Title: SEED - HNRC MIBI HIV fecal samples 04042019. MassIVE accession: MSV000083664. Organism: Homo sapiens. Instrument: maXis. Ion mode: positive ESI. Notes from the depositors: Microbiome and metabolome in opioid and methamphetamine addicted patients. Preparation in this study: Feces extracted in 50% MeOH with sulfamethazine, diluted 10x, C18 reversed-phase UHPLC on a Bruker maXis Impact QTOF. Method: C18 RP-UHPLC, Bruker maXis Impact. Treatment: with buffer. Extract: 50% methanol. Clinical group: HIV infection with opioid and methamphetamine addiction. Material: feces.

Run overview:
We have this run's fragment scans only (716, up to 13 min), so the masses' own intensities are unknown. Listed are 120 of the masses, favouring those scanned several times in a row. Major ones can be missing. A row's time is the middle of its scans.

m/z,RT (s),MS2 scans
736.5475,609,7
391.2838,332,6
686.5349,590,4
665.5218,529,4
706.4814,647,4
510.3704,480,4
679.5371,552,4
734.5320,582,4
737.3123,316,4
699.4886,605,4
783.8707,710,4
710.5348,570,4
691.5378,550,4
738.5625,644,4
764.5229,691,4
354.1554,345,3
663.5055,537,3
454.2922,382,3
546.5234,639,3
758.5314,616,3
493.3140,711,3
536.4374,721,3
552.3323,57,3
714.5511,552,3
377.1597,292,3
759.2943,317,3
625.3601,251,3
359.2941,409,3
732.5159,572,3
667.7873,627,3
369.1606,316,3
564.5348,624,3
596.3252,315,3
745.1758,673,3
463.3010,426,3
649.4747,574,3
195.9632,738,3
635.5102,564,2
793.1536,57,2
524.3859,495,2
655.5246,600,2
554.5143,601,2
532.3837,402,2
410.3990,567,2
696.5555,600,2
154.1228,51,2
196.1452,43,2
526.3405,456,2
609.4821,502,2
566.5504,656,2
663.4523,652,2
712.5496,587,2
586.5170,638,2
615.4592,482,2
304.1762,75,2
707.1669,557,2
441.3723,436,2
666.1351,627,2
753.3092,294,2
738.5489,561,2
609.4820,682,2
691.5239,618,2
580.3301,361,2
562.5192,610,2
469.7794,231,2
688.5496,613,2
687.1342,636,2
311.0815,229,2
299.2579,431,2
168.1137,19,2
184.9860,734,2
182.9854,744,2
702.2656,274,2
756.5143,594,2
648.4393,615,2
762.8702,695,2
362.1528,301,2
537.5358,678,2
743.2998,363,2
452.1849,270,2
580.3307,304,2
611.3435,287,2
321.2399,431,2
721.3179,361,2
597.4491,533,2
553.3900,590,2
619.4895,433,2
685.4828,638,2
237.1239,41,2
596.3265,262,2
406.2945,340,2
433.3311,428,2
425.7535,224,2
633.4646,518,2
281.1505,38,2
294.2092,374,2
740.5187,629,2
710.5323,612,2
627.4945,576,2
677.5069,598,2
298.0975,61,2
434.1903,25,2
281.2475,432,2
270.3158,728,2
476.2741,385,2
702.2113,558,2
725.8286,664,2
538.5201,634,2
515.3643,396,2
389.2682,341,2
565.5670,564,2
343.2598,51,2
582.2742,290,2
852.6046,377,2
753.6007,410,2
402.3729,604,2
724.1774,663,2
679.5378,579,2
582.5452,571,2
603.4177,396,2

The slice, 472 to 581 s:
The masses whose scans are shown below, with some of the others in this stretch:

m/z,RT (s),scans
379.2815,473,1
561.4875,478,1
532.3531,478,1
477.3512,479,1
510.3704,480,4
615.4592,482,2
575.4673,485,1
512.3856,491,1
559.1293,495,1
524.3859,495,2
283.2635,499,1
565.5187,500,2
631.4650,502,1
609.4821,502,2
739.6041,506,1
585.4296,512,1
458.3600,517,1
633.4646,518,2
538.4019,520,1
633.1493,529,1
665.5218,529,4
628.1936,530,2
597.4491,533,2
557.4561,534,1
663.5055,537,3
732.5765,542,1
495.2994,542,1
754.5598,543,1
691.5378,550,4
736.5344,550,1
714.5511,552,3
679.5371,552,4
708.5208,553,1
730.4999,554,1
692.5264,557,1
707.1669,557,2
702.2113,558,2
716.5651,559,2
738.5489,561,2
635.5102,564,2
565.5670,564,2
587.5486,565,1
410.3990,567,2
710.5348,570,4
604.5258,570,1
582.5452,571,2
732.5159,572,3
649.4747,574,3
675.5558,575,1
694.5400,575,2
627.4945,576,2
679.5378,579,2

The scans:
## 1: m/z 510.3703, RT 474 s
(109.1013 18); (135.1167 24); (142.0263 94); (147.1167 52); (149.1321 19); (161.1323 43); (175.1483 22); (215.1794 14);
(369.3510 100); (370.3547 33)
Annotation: [M+H]+ of C29H52NO4P; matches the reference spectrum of CC(C)CCCC(C)C1CCC2C3CC=C4CC(OP(=O)(O)OCCN)CCC4(C)C3CCC12C.
Peak assignments: 369.3510: C27H45+ (*C1CCC2(C)C(=CCC3C2CCC2(C)C(C(C)CCCC(C)C)CCC32)C1); 215.1794: C16H23+; 175.1483: C13H19+; 161.1323: C12H17+; 149.1321: C11H17+; 147.1167: C11H15+; 142.0263: C2H9NO4P+; 135.1167: C10H15+; 109.1013: C8H13+

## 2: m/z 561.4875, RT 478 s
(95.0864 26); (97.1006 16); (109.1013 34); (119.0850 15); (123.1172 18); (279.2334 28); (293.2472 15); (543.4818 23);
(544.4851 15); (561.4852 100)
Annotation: Composition C36H65O4+; not identified further.
Peak assignments: 561.4852: precursor; 544.4851: C36H64O3+•; 293.2472: C19H33O2+; 123.1172: C9H15+; 119.0850: C9H11+; 109.1013: C8H13+; 97.1006: C7H13+; 95.0864: C7H11+

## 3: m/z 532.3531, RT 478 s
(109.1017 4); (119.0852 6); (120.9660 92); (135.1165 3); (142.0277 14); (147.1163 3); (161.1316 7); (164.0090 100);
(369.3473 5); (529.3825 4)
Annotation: Comes out with scan 1, and together they fit one molecule, C29H52NO4P, as [M+H]+ there and [M+Na]+ here. [M+Na]+ of C29H52NO4P; a weak lead is CC(C)CCCC(C)C1CCC2C3CC=C4CC(OP(=O)(O)OCCN)CCC4(C)C3CCC12C or something close to it.

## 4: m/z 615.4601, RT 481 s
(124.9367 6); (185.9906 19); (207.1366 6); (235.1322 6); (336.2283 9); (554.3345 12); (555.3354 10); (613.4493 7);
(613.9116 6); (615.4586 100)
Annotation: Ion formula probably C36H64NaO6+. A better scan would help confirm this.

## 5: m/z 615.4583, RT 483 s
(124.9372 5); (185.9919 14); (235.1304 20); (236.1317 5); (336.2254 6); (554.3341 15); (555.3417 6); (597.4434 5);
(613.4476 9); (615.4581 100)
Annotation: Ion formula probably C36H64NaO6+. A better scan would help confirm this.

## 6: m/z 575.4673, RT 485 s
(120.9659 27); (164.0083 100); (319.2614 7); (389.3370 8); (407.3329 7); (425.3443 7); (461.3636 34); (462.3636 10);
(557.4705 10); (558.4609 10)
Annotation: Ion formula probably C36H63O5+. Much of the strong signal is not assigned to this ion.

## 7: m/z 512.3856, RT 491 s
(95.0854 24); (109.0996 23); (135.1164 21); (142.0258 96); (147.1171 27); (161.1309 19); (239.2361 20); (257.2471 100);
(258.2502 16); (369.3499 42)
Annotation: Ion C29H55NO4P+, likely [M+H]+ of C29H54NO4P; structure open. Class: Steroids and steroid derivatives.
Possible structures for C29H54NO4P [M+H]+ (probability): 0.18 CC(C)CCCC(C)C1CCC2C3CCC4CC(OP(=O)(O)OCCN)CCC4(C)C3CCC12C (in silico); 0.03 CC(C)CCCC(C)C1CCC2C3CCC4CC(NCCOP(=O)(O)O)CCC4(C)C3CCC12C (in silico); 0.79 not listed
Peak assignments: 369.3499: C27H45+; 239.2361: C16H31O+; 147.1171: C11H15+; 142.0258: C2H9NO4P+; 135.1164: C10H15+; 95.0854: C7H11+

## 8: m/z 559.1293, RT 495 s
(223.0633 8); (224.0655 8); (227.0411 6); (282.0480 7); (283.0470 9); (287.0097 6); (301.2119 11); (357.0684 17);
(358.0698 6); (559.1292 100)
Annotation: Likely siloxane background ion. A better scan would help confirm this.

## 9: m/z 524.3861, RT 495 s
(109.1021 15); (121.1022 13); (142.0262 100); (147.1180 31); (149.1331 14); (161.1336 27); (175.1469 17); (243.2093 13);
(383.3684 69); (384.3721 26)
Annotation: Ion C30H55NO4P+, likely [M+H]+ of C30H54NO4P; structure open. Class: Steroids and steroid derivatives.
Possible structures for C30H54NO4P [M+H]+ (probability): 0.15 CC(C)C(C)CCC(C)C1CCC2C3CC=C4CC(OP(=O)(O)OCCN)CCC4(C)C3CCC12C (in silico); 0.85 not listed
Peak assignments: 383.3684: C28H47+; 149.1331: C11H17+; 142.0262: C2H9NO4P+; 109.1021: C8H13+

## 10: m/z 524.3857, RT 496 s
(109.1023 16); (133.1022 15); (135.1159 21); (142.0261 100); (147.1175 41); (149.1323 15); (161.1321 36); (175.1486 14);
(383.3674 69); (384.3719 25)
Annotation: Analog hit: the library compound | CC(C)CCCC(C)C1CCC2C3CC=C4CC(OP(=O)(O)OCCN)CCC4(C)C3CCC12C | [M+H]+ | delta +14.0157 | +CH2. Formula C30H54NO4P, [M+H]+. Reads as one more CH2 (methylated form or homolog). The scaffold is a hypothesis.
Peak assignments: 383.3674: C28H47+; 175.1486: C13H19+; 161.1321: C12H17+; 149.1323: C11H17+; 147.1175: C11H15+; 142.0261: C2H9NO4P+; 135.1159: C10H15+

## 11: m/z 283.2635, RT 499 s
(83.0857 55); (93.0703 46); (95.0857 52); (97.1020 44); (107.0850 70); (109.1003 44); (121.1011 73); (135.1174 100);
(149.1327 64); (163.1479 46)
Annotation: Ion C18H35O2+, likely [M+H]+ of C18H34O2; structure open. Class: Fatty Acyls.
Peak assignments: 149.1327: C11H17+; 135.1174: C10H15+; 121.1011: C9H13+; 109.1003: C8H13+; 107.0850: C8H11+; 97.1020: C7H13+; 95.0857: C7H11+; 93.0703: C7H9+; 83.0857: C6H11+

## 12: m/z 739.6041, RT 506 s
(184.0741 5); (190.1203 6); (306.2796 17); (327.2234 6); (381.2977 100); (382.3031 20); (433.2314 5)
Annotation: Ion formula probably C42H84NaO8+.
Peak assignments: 381.2977: C21H42NaO4+

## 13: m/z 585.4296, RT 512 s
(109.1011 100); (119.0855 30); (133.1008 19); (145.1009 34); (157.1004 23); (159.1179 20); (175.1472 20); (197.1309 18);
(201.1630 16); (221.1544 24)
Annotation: Ion C40H57O3+, likely [M+H]+ of C40H56O3; structure open. Class: Prenol lipids.
Possible structures for C40H56O3 [M+H]+ (probability): 0.24 Antheraxanthin, CC(C=CC=C(C)C=CC1=C(C)CC(O)CC1(C)C)=CC=CC=C(C)C=CC=C(C)C=CC12OC1(C)CC(O)CC2(C)C; 0.21 capsanthin, CC(C=CC=C(C)C=CC(=O)C1(C)CC(O)CC1(C)C)=CC=CC=C(C)C=CC=C(C)C=CC1=C(C)CC(O)CC1(C)C; 0.04 CC(=O)CCCC(C)(C)C(=O)C=CC(C)=CC=CC(C)=CC=CC=C(C)C=CC=C(C)C=CC12OC1(C)CCCC2(C)C; 0.51 not listed
Peak assignments: 221.1544: C14H21O2+; 201.1630: C15H21+; 175.1472: C13H19+; 157.1004: C12H13+; 145.1009: C11H13+; 133.1008: C10H13+; 119.0855: C9H11+; 109.1011: C8H13+

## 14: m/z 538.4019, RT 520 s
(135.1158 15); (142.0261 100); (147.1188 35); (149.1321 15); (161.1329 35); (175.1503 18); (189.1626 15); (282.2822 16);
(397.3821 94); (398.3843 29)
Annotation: Ion C31H57NO4P+, likely [M+H]+ of C31H56NO4P; structure open. A better scan would help confirm this.
Possible structures (probability): 0.25 CCC(CCC(C)C1CCC2C3CC=C4CC(OP(=O)(O)OCCN)CCC4(C)C3CCC12C)C(C)C as [M+H]+; 0.03 C=COP(=O)(OCC)OC1CCC2(C)C(=CCC3C2CCC2(C)C(C(C)CCCC(C)C)CCC32)C1 as [M+NH4]+; 0.72 not listed
Peak assignments: 397.3821: C29H49+; 161.1329: C12H17+; 149.1321: C11H17+; 142.0261: C2H9NO4P+; 135.1158: C10H15+

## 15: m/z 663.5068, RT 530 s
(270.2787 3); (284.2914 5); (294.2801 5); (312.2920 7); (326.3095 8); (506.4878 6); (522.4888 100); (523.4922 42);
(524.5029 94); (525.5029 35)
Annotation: Probably PE-Cer 33:1;O3, C35H71N2O7P, as [M+H]+.
Peak assignments: 524.5029: C33H66NO3+; 522.4888: C33H64NO3+; 294.2801: C19H36NO+

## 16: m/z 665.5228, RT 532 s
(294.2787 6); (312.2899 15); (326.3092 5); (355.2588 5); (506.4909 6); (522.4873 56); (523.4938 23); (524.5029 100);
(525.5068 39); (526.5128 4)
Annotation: A weak lead: PE-Cer 33:0;O3, C35H73N2O7P, [M+H]+.
Peak assignments: 524.5029: C33H66NO3+; 522.4873: C33H64NO3+; 506.4909: C33H64NO2+; 355.2588: C19H35N2O4+; 312.2899: C19H38NO2+; 294.2787: C19H36NO+

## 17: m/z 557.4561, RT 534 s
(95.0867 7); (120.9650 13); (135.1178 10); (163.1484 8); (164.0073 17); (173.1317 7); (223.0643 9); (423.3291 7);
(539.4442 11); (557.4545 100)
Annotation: Ion formula probably C36H61O4+.

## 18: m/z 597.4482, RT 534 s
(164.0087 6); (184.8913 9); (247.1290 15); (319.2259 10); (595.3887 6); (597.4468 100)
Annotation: Ion formula probably C36H62NaO5+. This ion alone may not settle the call.

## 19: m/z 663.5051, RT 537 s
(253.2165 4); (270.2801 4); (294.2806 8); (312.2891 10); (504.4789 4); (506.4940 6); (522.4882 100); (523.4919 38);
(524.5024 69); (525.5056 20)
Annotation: Probably PE-Cer 33:1;O3, C35H71N2O7P, as [M+H]+.
Peak assignments: 524.5024: C33H66NO3+; 522.4882: C33H64NO3+; 506.4940: C33H64NO2+; 312.2891: C19H38NO2+; 294.2806: C19H36NO+; 270.2801: C17H36NO+; 253.2165: C16H29O2+

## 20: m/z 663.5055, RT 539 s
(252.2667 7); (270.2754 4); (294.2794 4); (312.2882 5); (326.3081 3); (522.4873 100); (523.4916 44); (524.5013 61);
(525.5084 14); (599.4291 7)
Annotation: Probably PE-Cer 33:1;O3, C35H71N2O7P, as [M+H]+.
Peak assignments: 524.5013: C33H66NO3+; 522.4873: C33H64NO3+; 312.2882: C19H38NO2+; 294.2794: C19H36NO+

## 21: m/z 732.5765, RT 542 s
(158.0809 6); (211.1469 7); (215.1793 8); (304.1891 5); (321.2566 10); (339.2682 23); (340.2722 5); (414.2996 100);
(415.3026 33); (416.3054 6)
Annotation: Ion C44H78NO7+, likely [M+H]+ of C44H77NO7; structure open.
Possible structures for C44H77NO7 [M+H]+ (probability): 0.16 CCCCCCC(O)CCCCCCCCCCC(=O)OC1CCC2(C)C(CCC3C2CC(O)C2(C)C(C(C)CCC(=O)NCC(=O)O)CCC32)C1 (in silico); 0.84 not listed
Peak assignments: 414.2996: C26H40NO3+; 339.2682: C24H35O+; 321.2566: C24H33+; 215.1793: C16H23+; 158.0809: C7H12NO3+

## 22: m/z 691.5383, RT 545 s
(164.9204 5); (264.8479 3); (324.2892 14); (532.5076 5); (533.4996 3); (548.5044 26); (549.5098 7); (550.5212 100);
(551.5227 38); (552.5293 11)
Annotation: Ion formula probably C37H76N2O7P+.
Peak assignments: 550.5212: C35H68NO3+; 548.5044: C35H66NO3+; 532.5076: C35H66NO2+; 324.2892: C20H38NO2+

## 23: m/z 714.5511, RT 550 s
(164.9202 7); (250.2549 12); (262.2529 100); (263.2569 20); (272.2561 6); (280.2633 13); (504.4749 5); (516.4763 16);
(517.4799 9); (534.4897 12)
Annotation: A weak lead: HexCer 34:2;O3, C40H75NO9, [M+H]+.
Peak assignments: 534.4897: C34H64NO3+; 517.4799: C31H65O5+; 516.4763: C34H62NO2+; 504.4749: C33H62NO2+; 280.2633: C18H34NO+; 262.2529: C18H32N+

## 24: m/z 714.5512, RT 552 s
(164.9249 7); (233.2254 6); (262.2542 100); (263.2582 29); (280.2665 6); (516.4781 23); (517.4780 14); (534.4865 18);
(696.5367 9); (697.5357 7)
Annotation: A weak lead: HexCer 34:2;O3, C40H75NO9, [M+H]+.
Peak assignments: 534.4865: C34H64NO3+; 517.4780: C38H61+; 516.4781: C34H62NO2+; 262.2542: C18H32N+; 233.2254: C17H29+

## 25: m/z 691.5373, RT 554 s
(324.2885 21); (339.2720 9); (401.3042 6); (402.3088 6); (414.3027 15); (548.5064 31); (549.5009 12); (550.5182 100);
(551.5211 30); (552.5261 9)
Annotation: Mass differences fit C2H8NO4P to 550.5182. Formula candidates: C37H76N2O7P+ 0.30.

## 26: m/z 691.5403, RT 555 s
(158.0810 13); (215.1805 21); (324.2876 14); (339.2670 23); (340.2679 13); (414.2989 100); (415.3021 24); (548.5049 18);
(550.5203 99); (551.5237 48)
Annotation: Mass differences fit C2H8NO4P to 550.5203.

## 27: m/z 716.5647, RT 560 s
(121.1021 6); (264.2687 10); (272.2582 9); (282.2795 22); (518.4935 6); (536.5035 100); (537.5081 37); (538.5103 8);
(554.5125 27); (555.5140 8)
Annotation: Ion C40H78NO9+, likely [M+H]+ of C40H77NO9; structure open. Class: Sphingolipids.
Peak assignments: 554.5125: C34H68NO4+; 536.5035: C34H66NO3+; 518.4935: C34H64NO2+; 282.2795: C18H36NO+; 272.2582: C16H34NO2+; 264.2687: C18H34N+; 121.1021: C9H13+

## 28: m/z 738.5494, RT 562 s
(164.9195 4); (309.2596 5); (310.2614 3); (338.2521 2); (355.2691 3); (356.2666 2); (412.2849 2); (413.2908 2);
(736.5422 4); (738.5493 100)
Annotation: Appears at about the same time as scan 27, and the two masses fit one molecule, C40H77NO9, as [M+H]+ there and [M+Na]+ here. That would make the ion C40H77NNaO9+.

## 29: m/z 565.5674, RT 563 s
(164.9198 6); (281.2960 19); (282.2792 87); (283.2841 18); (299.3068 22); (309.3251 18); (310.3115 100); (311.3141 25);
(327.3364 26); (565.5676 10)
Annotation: Likely N-[2-(hexadecanoylamino)ethyl]octadecanamide, CCCCCCCCCCCCCCCCCC(=O)NCCNC(=O)CCCCCCCCCCCCCCC or a close isomer (C36H72N2O2, [M+H]+). Class: Fatty Acyls.
Peak assignments: 565.5676: precursor; 327.3364: C20H43N2O+; 310.3115: C20H40NO+; 309.3251: C20H41N2+; 299.3068: C18H39N2O+; 282.2792: C18H36NO+; 281.2960: C18H37N2+

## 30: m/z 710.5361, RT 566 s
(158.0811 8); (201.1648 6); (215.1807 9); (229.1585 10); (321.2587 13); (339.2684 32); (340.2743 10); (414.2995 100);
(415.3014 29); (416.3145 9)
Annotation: Ion formula probably C44H72NO6+.
Possible structures for C44H71NO6 [M+H]+ (probability): 0.15 CCC=CCC=CCC=CCCCCCCCC(=O)OC1CCC2(C)C(CCC3C2CC(O)C2(C)C(C(C)CCC(=O)NCC(=O)O)CCC32)C1; 0.85 not listed
Peak assignments: 416.3145: C26H42NO3+; 414.2995: C26H40NO3+; 339.2684: C24H35O+; 321.2587: C24H33+; 229.1585: C16H21O+; 201.1648: C15H21+; 158.0811: C7H12NO3+

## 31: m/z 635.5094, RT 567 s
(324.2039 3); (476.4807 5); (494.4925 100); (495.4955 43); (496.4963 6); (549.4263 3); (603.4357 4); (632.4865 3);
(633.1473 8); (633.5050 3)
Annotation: Ion C34H72N2O6P+, likely [M+H]+ of C34H71N2O6P; structure open. Class: Organic phosphoric acids and derivatives.
Peak assignments: 494.4925: C32H64NO2+; 476.4807: C32H62NO+

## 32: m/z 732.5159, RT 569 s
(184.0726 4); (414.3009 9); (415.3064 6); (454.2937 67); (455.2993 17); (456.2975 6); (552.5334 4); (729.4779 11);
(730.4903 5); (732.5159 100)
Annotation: Ion C44H71NNaO6+, likely [M+Na]+ of C44H71NO6; structure open. Class: Steroids and steroid derivatives. This ion alone may not settle the call.
Peak assignments: 732.5159: precursor; 415.3064: C23H43O6+; 414.3009: C26H40NO3+

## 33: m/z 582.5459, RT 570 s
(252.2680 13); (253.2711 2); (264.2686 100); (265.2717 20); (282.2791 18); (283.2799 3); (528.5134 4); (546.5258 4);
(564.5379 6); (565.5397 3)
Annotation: [M+H]+ of Cer 36:1;O3, C36H71NO4.
Peak assignments: 564.5379: C36H70NO3+; 528.5134: C36H66NO+; 282.2791: C18H36NO+; 264.2686: C18H34N+; 252.2680: C17H34N+

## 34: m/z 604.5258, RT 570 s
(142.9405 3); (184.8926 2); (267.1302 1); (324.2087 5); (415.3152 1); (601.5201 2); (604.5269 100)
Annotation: Elutes with scan 33, and together they fit one molecule, C36H71NO4, as [M+H]+ there and [M+Na]+ here. That would make the ion C36H71NNaO4+.

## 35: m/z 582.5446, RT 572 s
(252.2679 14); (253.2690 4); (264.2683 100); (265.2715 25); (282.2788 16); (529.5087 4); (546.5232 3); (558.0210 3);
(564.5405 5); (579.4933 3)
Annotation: A weak lead: Cer 36:1;O3, C36H71NO4, [M+H]+.
Peak assignments: 282.2788: C18H36NO+; 264.2683: C18H34N+; 252.2679: C17H34N+

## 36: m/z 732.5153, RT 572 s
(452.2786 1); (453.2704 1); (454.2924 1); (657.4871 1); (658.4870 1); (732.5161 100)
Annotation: Ion C44H71NNaO6+, likely [M+Na]+ of C44H71NO6; structure open. Class: Steroids and steroid derivatives. A better scan would help confirm this.
Peak assignments: 732.5161: precursor; 454.2924: C26H41NNaO4+

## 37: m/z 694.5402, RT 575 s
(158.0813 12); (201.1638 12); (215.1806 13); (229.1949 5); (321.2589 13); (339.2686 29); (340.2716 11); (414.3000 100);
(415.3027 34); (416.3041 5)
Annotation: [M+H-H2O]+ of C44H73NO6; a weak lead is CCCCCC=CCC=CCCCCCCCC(=O)OC1CCC2(C)C(CCC3C2CC(O)C2(C)C(C(C)CCC(=O)NCC(=O)O)CCC32)C1 or something close to it.
Peak assignments: 414.3000: C26H40NO3+; 339.2686: C24H35O+; 321.2589: C24H33+; 229.1949: C17H25+; 201.1638: C15H21+; 158.0813: C7H12NO3+

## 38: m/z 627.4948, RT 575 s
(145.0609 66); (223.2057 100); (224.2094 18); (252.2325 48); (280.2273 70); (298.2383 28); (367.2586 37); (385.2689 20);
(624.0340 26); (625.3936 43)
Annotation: Ion C35H67N2O7+, likely [M+H]+ of C35H66N2O7; structure open. Class: Carboxylic acids and derivatives.
Possible structures for C35H66N2O7 [M+H]+ (probability): 0.13 CCCCCCCCCCCCCCC(=O)OC(CCCCCCC)CCCCCCC(=O)NCC(=O)NC(CO)C(=O)O; 0.12 CC(C)CCCCCCCCCCCC(=O)OC(CCCCCCCCCC(C)C)CC(=O)NCC(=O)NC(CO)C(=O)O (in silico); 0.09 NAGlySer 14:0/16:0, CCCCCCCCCCCCCC(=O)OC(CCCCCCCC)CCCCCCC(=O)NCC(=O)NC(CO)C(=O)O; 0.66 not listed
Peak assignments: 385.2689: C20H37N2O5+; 367.2586: C20H35N2O4+; 298.2383: C17H32NO3+; 280.2273: C17H30NO2+; 252.2325: C16H30NO+; 223.2057: C15H27O+; 145.0609: C5H9N2O3+

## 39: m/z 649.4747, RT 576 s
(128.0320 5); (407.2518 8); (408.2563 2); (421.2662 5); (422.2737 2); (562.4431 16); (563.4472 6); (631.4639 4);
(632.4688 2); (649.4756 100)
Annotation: Elutes with scan 38, and together they fit one molecule, C35H66N2O7, as [M+H]+ there and [M+Na]+ here. So this ion is probably C35H66N2NaO7+.
Possible structures for C35H66N2O7 [M+Na]+ (probability): 0.09 CCCCCCCCCCCCCCC(=O)OC(CCCCCCC)CCCCCCC(=O)NCC(=O)NC(CO)C(=O)O; 0.07 CC(C)CCCCCCCCCCCC(=O)OC(CCCCCCCCCC(C)C)CC(=O)NCC(=O)NC(CO)C(=O)O (in silico); 0.07 NAGlySer 14:0/16:0, CCCCCCCCCCCCCC(=O)OC(CCCCCCCC)CCCCCCC(=O)NCC(=O)NC(CO)C(=O)O; 0.05 CC(C)CCCCCCCCCCC(=O)OC(CCCCCCCCCCC(C)C)CC(=O)NCC(=O)NC(CO)C(=O)O (in silico); 0.72 not listed
Peak assignments: 649.4756: precursor; 631.4639: C35H64N2NaO6+; 562.4431: C32H61NNaO5+; 421.2662: C21H38N2NaO5+; 407.2518: C20H36N2NaO5+; 128.0320: C3H7NNaO3+

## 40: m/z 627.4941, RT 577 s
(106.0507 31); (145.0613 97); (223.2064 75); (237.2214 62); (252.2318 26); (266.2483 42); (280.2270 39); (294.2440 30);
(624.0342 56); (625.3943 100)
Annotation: Ion formula probably C35H67N2O7+.
Peak assignments: 294.2440: C18H32NO2+; 280.2270: C17H30NO2+; 266.2483: C17H32NO+; 252.2318: C16H30NO+; 237.2214: C16H29O+; 223.2064: C15H27O+; 145.0613: C5H9N2O3+; 106.0507: C3H8NO3+

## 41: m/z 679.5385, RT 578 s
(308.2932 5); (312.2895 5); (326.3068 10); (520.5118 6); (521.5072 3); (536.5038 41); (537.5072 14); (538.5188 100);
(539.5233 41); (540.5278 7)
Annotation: [M+H]+ of PE-Cer 34:0;O3, C36H75N2O7P.
Peak assignments: 538.5188: C34H68NO3+; 536.5038: C34H66NO3+; 326.3068: C20H40NO2+; 312.2895: C19H38NO2+; 308.2932: C20H38NO+

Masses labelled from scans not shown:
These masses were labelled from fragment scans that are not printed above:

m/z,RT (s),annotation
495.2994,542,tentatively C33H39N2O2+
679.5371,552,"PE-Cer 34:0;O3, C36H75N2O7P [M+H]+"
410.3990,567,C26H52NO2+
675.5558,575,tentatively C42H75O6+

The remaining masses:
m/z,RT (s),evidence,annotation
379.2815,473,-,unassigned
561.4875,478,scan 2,C36H65O4+
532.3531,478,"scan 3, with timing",probably [M+Na]+ of the molecule that gives 510.3704 (C29H52NO4P)
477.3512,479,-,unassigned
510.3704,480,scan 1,"putatively CC(C)CCCC(C)C1CCC2C3CC=C4CC(OP(=O)(O)OCCN)CCC4(C)C3CCC12C, C29H52NO4P [M+H]+"
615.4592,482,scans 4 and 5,tentatively C36H64NaO6+
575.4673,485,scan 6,tentatively C36H63O5+ (the spectrum may be mixed)
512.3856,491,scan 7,probably C29H54NO4P [M+H]+
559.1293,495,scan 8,probably a siloxane background ion
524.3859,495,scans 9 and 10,probably C30H54NO4P [M+H]+
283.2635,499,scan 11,probably C18H34O2 [M+H]+
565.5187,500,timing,probably [2M+H]+ of the molecule that gives 283.2635 (C18H34O2)
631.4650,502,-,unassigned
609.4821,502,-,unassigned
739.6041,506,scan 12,tentatively C42H84NaO8+
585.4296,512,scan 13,probably C40H56O3 [M+H]+
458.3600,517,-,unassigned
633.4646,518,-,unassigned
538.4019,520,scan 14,probably C31H56NO4P [M+H]+
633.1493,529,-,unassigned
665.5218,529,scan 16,"tentatively PE-Cer 33:0;O3, C35H73N2O7P [M+H]+"
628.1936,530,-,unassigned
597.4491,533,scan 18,tentatively C36H62NaO5+
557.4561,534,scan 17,tentatively C36H61O4+
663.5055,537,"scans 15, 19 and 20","likely PE-Cer 33:1;O3, C35H71N2O7P [M+H]+"
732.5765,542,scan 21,probably C44H77NO7 [M+H]+
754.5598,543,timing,probably [M+Na]+ of the molecule that gives 732.5765 (C44H77NO7)
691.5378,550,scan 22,tentatively C37H76N2O7P+
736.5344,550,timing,probably [M+Na]+ of the molecule that gives 714.5511 (tentatively HexCer 34:2;O3)
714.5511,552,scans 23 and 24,"tentatively HexCer 34:2;O3, C40H75NO9 [M+H]+"
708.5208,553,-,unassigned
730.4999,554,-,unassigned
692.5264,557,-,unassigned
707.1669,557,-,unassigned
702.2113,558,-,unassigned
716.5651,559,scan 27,probably C40H77NO9 [M+H]+
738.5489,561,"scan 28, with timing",probably [M+Na]+ of the molecule that gives 716.5651 (C40H77NO9)
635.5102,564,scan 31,probably C34H71N2O6P [M+H]+
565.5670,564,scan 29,"likely N-[2-(hexadecanoylamino)ethyl]octadecanamide or an isomer, C36H72N2O2 [M+H]+, usually a lab contaminant"
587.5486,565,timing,"probably [M+Na]+ of the molecule that gives 565.5670 (likely N-[2-(hexadecanoylamino)ethyl]octadecanamide or an isomer), usually a lab contaminant"
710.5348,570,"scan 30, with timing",probably [M+H]+ of the molecule that gives 732.5159 (C44H71NO6)
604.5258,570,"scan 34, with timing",probably [M+Na]+ of the molecule that gives 582.5452 (Cer 36:1;O3)
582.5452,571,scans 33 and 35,"Cer 36:1;O3, C36H71NO4 [M+H]+"
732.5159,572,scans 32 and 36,probably C44H71NO6 [M+Na]+
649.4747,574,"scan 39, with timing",probably [M+Na]+ of the molecule that gives 627.4945 (C35H66N2O7)
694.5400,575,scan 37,"tentatively CCCCCC=CCC=CCCCCCCCC(=O)OC1CCC2(C)C(CCC3C2CC(O)C2(C)C(C(C)CCC(=O)NCC(=O)O)CCC32)C1 or an isomer, C44H73NO6 [M+H-H2O]+"
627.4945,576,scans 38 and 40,probably C35H66N2O7 [M+H]+
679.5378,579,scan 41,"PE-Cer 34:0;O3, C36H75N2O7P [M+H]+"

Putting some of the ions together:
- At 480 s, 2 masses probably come from one molecule, putatively CC(C)CCCC(C)C1CCC2C3CC=C4CC(OP(=O)(O)OCCN)CCC4(C)C3CCC12C (C29H52NO4P): 510.3704 [M+H]+ and 532.3531 [M+Na]+.
- At 499 s, 2 masses probably come from one molecule, C18H34O2: 283.2635 [M+H]+ and 565.5187 [2M+H]+.
- At 542 s, 2 masses probably come from one molecule, C44H77NO7: 732.5765 [M+H]+ and 754.5598 [M+Na]+.
- At 552 s, 2 masses probably come from one molecule, tentatively HexCer 34:2;O3 (C40H75NO9): 714.5511 [M+H]+ and 736.5344 [M+Na]+.
- At 559 s, 2 masses probably come from one molecule, C40H77NO9: 716.5651 [M+H]+ and 738.5489 [M+Na]+.
- At 564 s, 2 masses probably come from one molecule, likely N-[2-(hexadecanoylamino)ethyl]octadecanamide or an isomer (C36H72N2O2), usually a lab contaminant: 565.5670 [M+H]+ and 587.5486 [M+Na]+.
- At 571 s, 2 masses probably come from one molecule, Cer 36:1;O3 (C36H71NO4): 582.5452 [M+H]+ and 604.5258 [M+Na]+.
- At 572 s, 2 masses probably come from one molecule, C44H71NO6: 732.5159 [M+Na]+ and 710.5348 [M+H]+.
- At 576 s, 2 masses probably come from one molecule, C35H66N2O7: 627.4945 [M+H]+ and 649.4747 [M+Na]+.